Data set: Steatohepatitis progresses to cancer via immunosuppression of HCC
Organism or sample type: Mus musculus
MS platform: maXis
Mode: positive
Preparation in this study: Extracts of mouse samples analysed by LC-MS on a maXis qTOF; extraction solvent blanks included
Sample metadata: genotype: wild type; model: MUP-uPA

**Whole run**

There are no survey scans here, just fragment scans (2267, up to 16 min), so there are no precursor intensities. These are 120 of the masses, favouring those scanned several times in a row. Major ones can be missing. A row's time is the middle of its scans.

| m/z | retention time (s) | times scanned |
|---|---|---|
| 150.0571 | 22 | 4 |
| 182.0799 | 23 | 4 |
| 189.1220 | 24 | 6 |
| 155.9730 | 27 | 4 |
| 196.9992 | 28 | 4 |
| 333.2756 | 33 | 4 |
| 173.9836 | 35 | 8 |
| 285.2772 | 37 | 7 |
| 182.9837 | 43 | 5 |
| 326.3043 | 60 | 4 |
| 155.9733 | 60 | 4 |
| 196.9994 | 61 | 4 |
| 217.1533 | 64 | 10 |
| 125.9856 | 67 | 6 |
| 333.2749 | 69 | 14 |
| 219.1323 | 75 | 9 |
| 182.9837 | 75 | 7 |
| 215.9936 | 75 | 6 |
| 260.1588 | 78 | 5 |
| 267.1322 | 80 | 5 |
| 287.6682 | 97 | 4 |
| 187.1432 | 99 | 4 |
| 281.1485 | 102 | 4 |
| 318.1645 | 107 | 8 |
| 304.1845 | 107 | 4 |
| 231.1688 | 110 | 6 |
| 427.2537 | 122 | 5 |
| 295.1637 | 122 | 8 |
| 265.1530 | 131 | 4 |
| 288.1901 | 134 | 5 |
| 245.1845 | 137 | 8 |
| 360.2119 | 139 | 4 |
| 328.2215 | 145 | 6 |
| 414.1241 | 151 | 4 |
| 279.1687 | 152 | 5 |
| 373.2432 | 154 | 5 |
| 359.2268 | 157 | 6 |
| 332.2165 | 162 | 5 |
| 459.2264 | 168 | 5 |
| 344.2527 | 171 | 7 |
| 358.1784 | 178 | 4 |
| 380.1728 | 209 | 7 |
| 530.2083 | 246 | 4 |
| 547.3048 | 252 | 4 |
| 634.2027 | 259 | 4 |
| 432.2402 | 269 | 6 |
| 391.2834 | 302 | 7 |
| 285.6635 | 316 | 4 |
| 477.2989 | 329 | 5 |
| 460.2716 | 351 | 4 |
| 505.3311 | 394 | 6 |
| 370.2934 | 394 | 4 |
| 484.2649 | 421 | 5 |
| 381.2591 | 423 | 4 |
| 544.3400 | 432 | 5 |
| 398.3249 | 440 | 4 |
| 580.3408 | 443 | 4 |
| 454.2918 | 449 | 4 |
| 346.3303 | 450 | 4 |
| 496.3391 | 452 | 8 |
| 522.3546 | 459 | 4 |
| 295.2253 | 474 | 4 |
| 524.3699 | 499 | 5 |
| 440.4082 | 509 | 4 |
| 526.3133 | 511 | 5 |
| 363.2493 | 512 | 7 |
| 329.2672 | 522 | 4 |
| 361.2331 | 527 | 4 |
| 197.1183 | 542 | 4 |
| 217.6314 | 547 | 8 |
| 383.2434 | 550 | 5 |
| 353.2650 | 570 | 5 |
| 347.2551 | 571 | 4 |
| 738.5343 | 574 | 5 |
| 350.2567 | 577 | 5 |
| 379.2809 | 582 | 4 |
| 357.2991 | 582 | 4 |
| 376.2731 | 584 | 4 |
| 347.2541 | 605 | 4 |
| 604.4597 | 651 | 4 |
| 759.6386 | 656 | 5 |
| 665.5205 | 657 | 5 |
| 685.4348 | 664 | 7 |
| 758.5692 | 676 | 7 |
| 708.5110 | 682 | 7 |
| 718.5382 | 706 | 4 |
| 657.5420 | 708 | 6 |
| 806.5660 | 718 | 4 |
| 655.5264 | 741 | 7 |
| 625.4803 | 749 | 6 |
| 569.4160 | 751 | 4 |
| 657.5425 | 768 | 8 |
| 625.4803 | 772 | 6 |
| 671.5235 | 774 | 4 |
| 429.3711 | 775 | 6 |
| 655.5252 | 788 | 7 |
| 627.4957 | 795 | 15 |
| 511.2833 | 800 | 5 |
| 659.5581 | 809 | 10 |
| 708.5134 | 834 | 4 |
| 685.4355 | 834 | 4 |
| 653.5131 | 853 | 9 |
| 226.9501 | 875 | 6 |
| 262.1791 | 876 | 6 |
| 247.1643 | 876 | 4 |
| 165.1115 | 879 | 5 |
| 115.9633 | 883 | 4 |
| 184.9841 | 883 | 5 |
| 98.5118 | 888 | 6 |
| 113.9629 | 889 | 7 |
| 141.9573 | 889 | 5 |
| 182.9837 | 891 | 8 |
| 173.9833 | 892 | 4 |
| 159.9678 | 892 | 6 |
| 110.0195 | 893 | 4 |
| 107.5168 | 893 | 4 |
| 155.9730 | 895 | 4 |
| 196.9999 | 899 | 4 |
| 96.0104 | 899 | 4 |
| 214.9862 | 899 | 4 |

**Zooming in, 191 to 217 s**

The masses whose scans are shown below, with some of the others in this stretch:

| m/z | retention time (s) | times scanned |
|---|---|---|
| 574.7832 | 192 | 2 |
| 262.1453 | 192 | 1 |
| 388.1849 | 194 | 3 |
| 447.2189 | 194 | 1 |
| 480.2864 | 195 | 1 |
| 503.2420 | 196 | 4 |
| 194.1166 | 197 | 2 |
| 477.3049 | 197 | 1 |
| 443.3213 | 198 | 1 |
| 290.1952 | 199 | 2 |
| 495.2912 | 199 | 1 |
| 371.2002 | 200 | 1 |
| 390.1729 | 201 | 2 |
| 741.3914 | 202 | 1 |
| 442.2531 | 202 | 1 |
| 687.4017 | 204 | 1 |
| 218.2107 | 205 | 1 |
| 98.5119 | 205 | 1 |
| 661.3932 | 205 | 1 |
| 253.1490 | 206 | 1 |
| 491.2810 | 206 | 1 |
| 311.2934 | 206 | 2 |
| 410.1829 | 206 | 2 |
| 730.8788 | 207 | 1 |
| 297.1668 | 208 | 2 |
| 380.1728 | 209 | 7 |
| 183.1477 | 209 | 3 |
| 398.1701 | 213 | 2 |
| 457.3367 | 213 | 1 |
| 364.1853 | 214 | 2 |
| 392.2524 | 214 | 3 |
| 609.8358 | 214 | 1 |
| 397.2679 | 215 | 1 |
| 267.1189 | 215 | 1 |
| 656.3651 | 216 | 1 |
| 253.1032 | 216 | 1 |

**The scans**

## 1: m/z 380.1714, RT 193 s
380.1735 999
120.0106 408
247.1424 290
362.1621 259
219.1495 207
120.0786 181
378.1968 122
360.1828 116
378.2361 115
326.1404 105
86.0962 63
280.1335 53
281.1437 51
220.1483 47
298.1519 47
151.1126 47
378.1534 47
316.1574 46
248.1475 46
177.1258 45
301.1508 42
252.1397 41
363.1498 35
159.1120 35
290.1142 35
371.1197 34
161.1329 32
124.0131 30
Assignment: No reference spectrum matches. No formula scored well. Precursor loses H2O to 362.1621, 3 H2O to 326.1404, CH2O2 + H2O to 316.1574. Low-mass fragments fit 151.1126 C10H15O+, 86.0962 C5H12N+.

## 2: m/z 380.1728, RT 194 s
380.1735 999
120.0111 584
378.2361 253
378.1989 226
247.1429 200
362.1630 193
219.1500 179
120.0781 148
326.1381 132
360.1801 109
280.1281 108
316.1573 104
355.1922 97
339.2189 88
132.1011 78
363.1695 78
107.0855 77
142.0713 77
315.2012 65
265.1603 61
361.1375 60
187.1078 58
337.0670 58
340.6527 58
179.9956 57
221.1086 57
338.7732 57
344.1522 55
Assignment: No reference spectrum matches. No formula scored well. Precursor loses H2O to 362.1630, 3 H2O to 326.1381, CH2O2 + H2O to 316.1573. Low-mass fragments fit 107.0855 C8H11+.

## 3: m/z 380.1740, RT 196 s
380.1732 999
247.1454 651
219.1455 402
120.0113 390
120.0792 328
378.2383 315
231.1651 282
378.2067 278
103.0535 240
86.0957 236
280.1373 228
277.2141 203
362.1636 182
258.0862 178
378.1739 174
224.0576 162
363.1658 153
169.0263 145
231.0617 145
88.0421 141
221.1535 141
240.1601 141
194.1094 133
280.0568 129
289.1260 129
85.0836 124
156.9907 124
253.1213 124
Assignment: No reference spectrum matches. No formula scored well. Precursor loses H2O to 362.1636. Low-mass fragments fit 86.0957 C5H12N+.

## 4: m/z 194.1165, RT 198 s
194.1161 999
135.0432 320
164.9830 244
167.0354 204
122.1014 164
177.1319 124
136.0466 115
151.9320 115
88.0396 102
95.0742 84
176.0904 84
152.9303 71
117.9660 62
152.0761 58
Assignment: Tentative composition C11H16NO2+. A better scan would help confirm this.

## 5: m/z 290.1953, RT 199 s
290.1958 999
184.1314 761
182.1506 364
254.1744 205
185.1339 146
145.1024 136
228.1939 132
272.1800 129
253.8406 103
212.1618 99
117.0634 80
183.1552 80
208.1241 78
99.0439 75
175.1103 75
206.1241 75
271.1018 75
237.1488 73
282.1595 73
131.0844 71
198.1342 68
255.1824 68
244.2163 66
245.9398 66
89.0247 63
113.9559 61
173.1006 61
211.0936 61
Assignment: Tentative composition C14H28NO5+. Confidence 0.57.
Peak formulas, by exact mass: 99.0439 C5H7O2+; 131.0844 C10H11+; 175.1103 C12H15O+; 184.1314 C10H18NO2+; 212.1618 C12H22NO2+ loss of C2H6O3; 228.1939 C13H26NO2+ loss of CH2O3; 237.1488 C14H21O3+ loss of 2 H2O + NH3; 254.1744 C14H24NO3+ loss of 2 H2O; 290.1958 precursor

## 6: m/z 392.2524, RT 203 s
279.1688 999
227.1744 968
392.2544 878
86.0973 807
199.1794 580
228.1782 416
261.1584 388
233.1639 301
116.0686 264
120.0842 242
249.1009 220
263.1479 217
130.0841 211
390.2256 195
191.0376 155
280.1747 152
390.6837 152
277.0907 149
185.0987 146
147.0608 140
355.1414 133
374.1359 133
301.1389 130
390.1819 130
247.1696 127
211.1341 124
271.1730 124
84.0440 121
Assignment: Tentative composition C21H34N3O4+. Confidence 0.58.
Possible structures for C21H33N3O4 [M+H]+ (probability): Ile-Phe-Leu, CCC(C)C(N)C(=O)NC(Cc1ccccc1)C(=O)NC(CC(C)C)C(=O)O, p=0.10; Ile-Leu-Phe, CCC(C)C(N)C(=O)NC(CC(C)C)C(=O)NC(Cc1ccccc1)C(=O)O, p=0.08; Leu-Leu-Phe, CC(C)CC(N)C(=O)NC(CC(C)C)C(=O)NC(Cc1ccccc1)C(=O)O, p=0.08; Ile-Phe-Ile, CCC(C)C(N)C(=O)NC(Cc1ccccc1)C(=O)NC(C(=O)O)C(C)CC, p=0.07; Ile-Ile-Phe, CCC(C)C(N)C(=O)NC(C(=O)NC(Cc1ccccc1)C(=O)O)C(C)CC, p=0.05; not listed, p=0.62
Peak formulas, by exact mass: 84.0440 C4H6NO+; 86.0973 C5H12N+; 116.0686 C5H10NO2+; 130.0841 C6H12NO2+; 199.1794 C11H23N2O+; 227.1744 C12H23N2O2+; 233.1639 C14H21N2O+; 247.1696 C16H23O2+; 261.1584 C15H21N2O2+; 279.1688 C15H23N2O3+; 392.2544 precursor

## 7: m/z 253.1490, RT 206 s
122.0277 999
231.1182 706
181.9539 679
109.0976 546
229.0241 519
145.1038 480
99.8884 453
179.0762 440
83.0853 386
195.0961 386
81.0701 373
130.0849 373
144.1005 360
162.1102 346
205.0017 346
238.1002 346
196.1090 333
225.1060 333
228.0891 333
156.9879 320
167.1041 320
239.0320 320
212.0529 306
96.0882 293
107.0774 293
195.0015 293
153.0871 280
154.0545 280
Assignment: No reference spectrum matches. No formula scored well. Low-mass fragments fit 83.0853 C6H11+, 81.0701 C6H9+.

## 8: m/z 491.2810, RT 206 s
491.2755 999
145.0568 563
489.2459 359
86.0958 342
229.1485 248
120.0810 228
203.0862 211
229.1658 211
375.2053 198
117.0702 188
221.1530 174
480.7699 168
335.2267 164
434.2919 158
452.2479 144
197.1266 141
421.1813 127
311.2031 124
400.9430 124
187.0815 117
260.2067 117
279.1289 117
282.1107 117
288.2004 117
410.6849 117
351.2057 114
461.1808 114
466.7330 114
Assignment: Tentative composition C23H40N4NaO6+. Another ion of the same compound would help confirm this. Confidence 0.64.
Peak formulas, by exact mass: 86.0958 C5H12N+; 117.0702 C9H9+; 120.0810 C8H10N+; 145.0568 C3H10N2NaO3+; 221.1530 C14H21O2+; 229.1485 C9H22N2NaO3+; 260.2067 C14H27N3Na+; 288.2004 C15H27N3NaO+; 491.2755 precursor

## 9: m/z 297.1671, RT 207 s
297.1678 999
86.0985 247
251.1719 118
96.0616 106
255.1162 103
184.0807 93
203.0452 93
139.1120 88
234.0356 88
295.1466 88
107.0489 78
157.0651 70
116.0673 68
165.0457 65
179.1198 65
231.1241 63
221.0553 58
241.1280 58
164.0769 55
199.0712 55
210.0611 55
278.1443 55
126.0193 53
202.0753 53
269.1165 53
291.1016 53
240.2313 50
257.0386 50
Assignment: Tentative composition C14H26NaO5+. Another ion of the same compound would help confirm this.

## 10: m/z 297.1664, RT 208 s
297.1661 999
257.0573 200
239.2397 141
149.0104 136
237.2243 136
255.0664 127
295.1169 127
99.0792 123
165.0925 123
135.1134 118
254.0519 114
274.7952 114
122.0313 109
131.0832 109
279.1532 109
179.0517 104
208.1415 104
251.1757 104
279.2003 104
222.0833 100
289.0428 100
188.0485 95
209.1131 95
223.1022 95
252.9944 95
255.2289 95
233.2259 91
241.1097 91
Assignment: Tentative composition C14H26NaO5+. Another ion of the same compound would help confirm this.

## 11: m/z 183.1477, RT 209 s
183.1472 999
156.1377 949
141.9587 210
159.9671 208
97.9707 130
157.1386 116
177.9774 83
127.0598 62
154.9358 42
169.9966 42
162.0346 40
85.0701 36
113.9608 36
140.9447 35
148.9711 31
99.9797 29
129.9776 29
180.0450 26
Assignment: Ion C10H19N2O+, likely [M+H]+ of C10H18N2O; structure open. Confidence 0.89.
Peak formulas, by exact mass: 156.1377 C9H18NO+ loss of HCN; 183.1472 precursor

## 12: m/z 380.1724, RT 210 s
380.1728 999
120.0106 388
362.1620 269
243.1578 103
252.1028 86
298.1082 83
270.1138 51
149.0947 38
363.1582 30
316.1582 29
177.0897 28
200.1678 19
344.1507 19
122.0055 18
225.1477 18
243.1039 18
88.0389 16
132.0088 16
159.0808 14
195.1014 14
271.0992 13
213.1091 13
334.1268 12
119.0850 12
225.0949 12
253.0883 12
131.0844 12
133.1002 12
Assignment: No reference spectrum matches. Tentative formulas, best first: C16H30NO7S+ 0.66; C23H27NO2P+ 0.31. Top candidate: [M+H]+ of C16H29NO7S. If C16H30NO7S+: fragment formulas: 362.1620 C16H28NO6S+, 344.1507 C16H26NO5S+, 316.1582 C15H26NO4S+, 298.1082 C14H20NO4S+, 270.1138 C13H20NO3S+, 252.1028 C13H18NO2S+, 243.1578 C13H23O4+, 243.1039 C12H19O3S+, 225.1477 C13H21O3+, 177.0897 C11H13O2+, 149.0947 C10H13O+, 122.0055 C6H4NS+, 120.0106 C3H6NO2S+, 88.0389 C3H6NO2+. Precursor loses H2O to 362.1620.

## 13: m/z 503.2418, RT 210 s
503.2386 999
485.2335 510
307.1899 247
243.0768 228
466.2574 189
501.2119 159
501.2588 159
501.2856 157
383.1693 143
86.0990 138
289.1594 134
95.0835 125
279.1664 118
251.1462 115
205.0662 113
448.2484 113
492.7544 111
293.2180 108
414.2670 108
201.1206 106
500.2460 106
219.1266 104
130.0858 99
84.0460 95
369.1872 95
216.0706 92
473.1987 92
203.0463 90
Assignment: Composition C26H40NaO6S+; not identified further. Another ion of the same compound would help confirm this.

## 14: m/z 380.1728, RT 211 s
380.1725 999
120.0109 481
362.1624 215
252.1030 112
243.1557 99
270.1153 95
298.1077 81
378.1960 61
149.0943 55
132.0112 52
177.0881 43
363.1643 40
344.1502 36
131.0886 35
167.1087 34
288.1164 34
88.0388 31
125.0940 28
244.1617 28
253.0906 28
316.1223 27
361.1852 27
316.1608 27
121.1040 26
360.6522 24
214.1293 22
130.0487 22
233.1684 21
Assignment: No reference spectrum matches. Tentative formulas, best first: C16H30NO7S+ 0.75. Top candidate: [M+H]+ of C16H29NO7S. If C16H30NO7S+: fragment formulas: 362.1624 C16H28NO6S+, 344.1502 C16H26NO5S+, 316.1223 C14H22NO5S+, 298.1077 C14H20NO4S+, 270.1153 C13H20NO3S+, 253.0906 C13H17O3S+, 252.1030 C13H18NO2S+, 243.1557 C13H23O4+, 177.0881 C11H13O2+, 149.0943 C10H13O+, 132.0112 C4H6NO2S+, 131.0886 C7H15S+, 130.0487 C5H8NO3+, 125.0940 C8H13O+, 120.0109 C3H6NO2S+, 88.0388 C3H6NO2+. Precursor loses H2O to 362.1624.

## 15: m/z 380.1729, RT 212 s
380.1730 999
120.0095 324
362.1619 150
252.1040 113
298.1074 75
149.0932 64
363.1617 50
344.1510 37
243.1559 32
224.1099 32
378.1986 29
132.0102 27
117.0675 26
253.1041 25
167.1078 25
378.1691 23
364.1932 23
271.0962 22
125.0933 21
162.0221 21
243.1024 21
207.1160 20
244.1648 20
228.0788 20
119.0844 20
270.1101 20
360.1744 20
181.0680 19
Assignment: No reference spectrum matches. No formula scored well. Precursor loses H2O to 362.1619, 2 H2O to 344.1510.

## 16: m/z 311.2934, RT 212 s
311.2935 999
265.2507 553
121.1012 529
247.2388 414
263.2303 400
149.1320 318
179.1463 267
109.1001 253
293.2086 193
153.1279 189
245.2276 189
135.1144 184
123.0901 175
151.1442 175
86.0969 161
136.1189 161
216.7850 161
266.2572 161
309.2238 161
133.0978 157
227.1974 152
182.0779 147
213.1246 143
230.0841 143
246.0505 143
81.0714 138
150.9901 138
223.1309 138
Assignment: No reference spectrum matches. No formula scored well. Precursor loses C2H6O to 265.2507. Low-mass fragments fit 153.1279 C10H17O+, 86.0969 C5H12N+.

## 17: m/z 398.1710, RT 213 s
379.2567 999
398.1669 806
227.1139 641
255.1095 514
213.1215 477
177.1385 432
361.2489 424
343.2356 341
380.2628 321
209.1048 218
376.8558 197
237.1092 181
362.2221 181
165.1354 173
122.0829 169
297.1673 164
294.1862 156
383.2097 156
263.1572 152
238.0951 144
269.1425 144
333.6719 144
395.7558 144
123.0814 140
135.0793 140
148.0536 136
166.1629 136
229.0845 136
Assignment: Tentative composition C21H24N3O5+. A better scan would help confirm this.

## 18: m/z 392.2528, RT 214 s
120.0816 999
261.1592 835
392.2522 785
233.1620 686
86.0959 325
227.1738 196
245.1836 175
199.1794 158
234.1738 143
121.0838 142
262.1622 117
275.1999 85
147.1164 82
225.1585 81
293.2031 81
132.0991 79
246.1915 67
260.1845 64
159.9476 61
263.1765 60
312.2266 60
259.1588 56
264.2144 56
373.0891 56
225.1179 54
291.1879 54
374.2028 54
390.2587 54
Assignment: [M+H]+ of C21H33N3O4; a weak lead is Phe-Leu-Leu, CC(C)CC(NC(=O)C(CC(C)C)NC(=O)C(N)Cc1ccccc1)C(=O)O or something close to it. Confidence 0.51. Likely class: Polypeptides.
Possible structures for C21H33N3O4 [M+H]+ (probability): Phe-Leu-Leu, CC(C)CC(NC(=O)C(CC(C)C)NC(=O)C(N)Cc1ccccc1)C(=O)O, p=0.08; Phe-Leu-Ile, CCC(C)C(NC(=O)C(CC(C)C)NC(=O)C(N)Cc1ccccc1)C(=O)O, p=0.06; Phe-Ile-Leu, CCC(C)C(NC(=O)C(N)Cc1ccccc1)C(=O)NC(CC(C)C)C(=O)O, p=0.05; not listed, p=0.81
Peak formulas, by exact mass: 86.0959 C5H12N+; 120.0816 C8H10N+; 147.1164 C11H15+; 199.1794 C11H23N2O+; 225.1585 C12H21N2O2+; 227.1738 C12H23N2O2+; 233.1620 C14H21N2O+; 245.1836 C12H25N2O3+; 260.1845 C13H26NO4+; 264.2144 C13H30NO4+; 275.1999 C18H27O2+; 312.2266 C16H30N3O3+ loss of C5H4O; 392.2522 precursor

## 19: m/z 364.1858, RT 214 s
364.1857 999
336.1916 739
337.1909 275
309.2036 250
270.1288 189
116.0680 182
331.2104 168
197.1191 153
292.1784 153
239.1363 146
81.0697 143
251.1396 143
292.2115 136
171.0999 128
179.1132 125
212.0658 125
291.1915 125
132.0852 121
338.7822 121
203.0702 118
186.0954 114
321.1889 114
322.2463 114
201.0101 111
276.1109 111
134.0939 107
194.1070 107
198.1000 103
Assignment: Composition C18H26N3O5+; not identified further. A better scan would help confirm this. Confidence 0.90.
Peak formulas, by exact mass: 81.0697 C6H9+; 134.0939 C9H12N+; 171.0999 C9H15O3+; 198.1000 C12H12N3+; 203.0702 C12H11O3+; 212.0658 C8H10N3O4+; 239.1363 C12H19N2O3+; 276.1109 C17H14N3O+; 336.1916 C17H26N3O4+ loss of CO; 364.1857 precursor

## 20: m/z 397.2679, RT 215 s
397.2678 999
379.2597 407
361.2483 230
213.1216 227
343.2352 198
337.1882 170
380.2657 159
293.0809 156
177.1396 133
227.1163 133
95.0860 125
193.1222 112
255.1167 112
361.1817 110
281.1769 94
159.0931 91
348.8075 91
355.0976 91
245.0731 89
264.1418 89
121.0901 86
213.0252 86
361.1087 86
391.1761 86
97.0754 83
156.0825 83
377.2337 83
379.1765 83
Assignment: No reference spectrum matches. Tentative formulas, best first: C21H37N2O5+ 0.54. Top candidate: [M+H]+ of C21H36N2O5. If C21H37N2O5+: assigned ions: 379.2597 C21H35N2O4+, 361.2483 C21H33N2O3+, 343.2352 C21H31N2O2+, 213.1216 C10H17N2O3+, 193.1222 C12H17O2+, 97.0754 C5H9N2+, 95.0860 C7H11+. Precursor loses 2 H2O to 361.2483, 3 H2O to 343.2352.

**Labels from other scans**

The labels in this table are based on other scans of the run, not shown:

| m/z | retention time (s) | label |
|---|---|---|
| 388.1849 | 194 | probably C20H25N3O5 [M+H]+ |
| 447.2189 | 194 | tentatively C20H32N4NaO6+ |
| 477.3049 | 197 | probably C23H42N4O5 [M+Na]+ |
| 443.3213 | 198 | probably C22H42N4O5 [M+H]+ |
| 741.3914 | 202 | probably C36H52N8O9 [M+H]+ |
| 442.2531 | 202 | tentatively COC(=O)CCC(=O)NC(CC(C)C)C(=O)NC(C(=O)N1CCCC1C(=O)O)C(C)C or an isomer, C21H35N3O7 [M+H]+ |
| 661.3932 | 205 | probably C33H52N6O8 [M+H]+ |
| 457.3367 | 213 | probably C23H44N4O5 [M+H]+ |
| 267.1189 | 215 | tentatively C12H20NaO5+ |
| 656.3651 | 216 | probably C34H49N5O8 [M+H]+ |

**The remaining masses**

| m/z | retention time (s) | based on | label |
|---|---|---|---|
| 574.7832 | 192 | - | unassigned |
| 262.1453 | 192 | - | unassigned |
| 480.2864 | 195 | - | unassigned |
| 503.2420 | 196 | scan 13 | probably C26H40NaO6S+ |
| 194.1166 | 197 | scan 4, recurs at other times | tentatively C11H16NO2+ (perhaps background, or a peak's tail) |
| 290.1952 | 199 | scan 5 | tentatively C14H28NO5+ |
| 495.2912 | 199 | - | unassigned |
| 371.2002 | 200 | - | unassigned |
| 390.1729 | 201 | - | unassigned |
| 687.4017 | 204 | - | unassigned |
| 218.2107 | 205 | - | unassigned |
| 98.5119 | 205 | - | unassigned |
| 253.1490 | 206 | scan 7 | unassigned |
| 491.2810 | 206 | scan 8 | tentatively C23H40N4NaO6+ |
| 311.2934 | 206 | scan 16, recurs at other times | unassigned (perhaps background, or a peak's tail) |
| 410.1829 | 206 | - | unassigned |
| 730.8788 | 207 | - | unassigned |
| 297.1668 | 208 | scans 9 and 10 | tentatively C14H26NaO5+ |
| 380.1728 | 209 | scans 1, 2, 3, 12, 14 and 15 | unassigned |
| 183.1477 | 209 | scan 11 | probably C10H18N2O [M+H]+ |
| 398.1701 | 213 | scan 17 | tentatively C21H24N3O5+ |
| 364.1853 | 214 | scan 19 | probably C18H26N3O5+ |
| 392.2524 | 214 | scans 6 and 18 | tentatively Phe-Leu-Leu or an isomer, C21H33N3O4 [M+H]+ |
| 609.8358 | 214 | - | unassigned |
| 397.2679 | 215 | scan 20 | unassigned |
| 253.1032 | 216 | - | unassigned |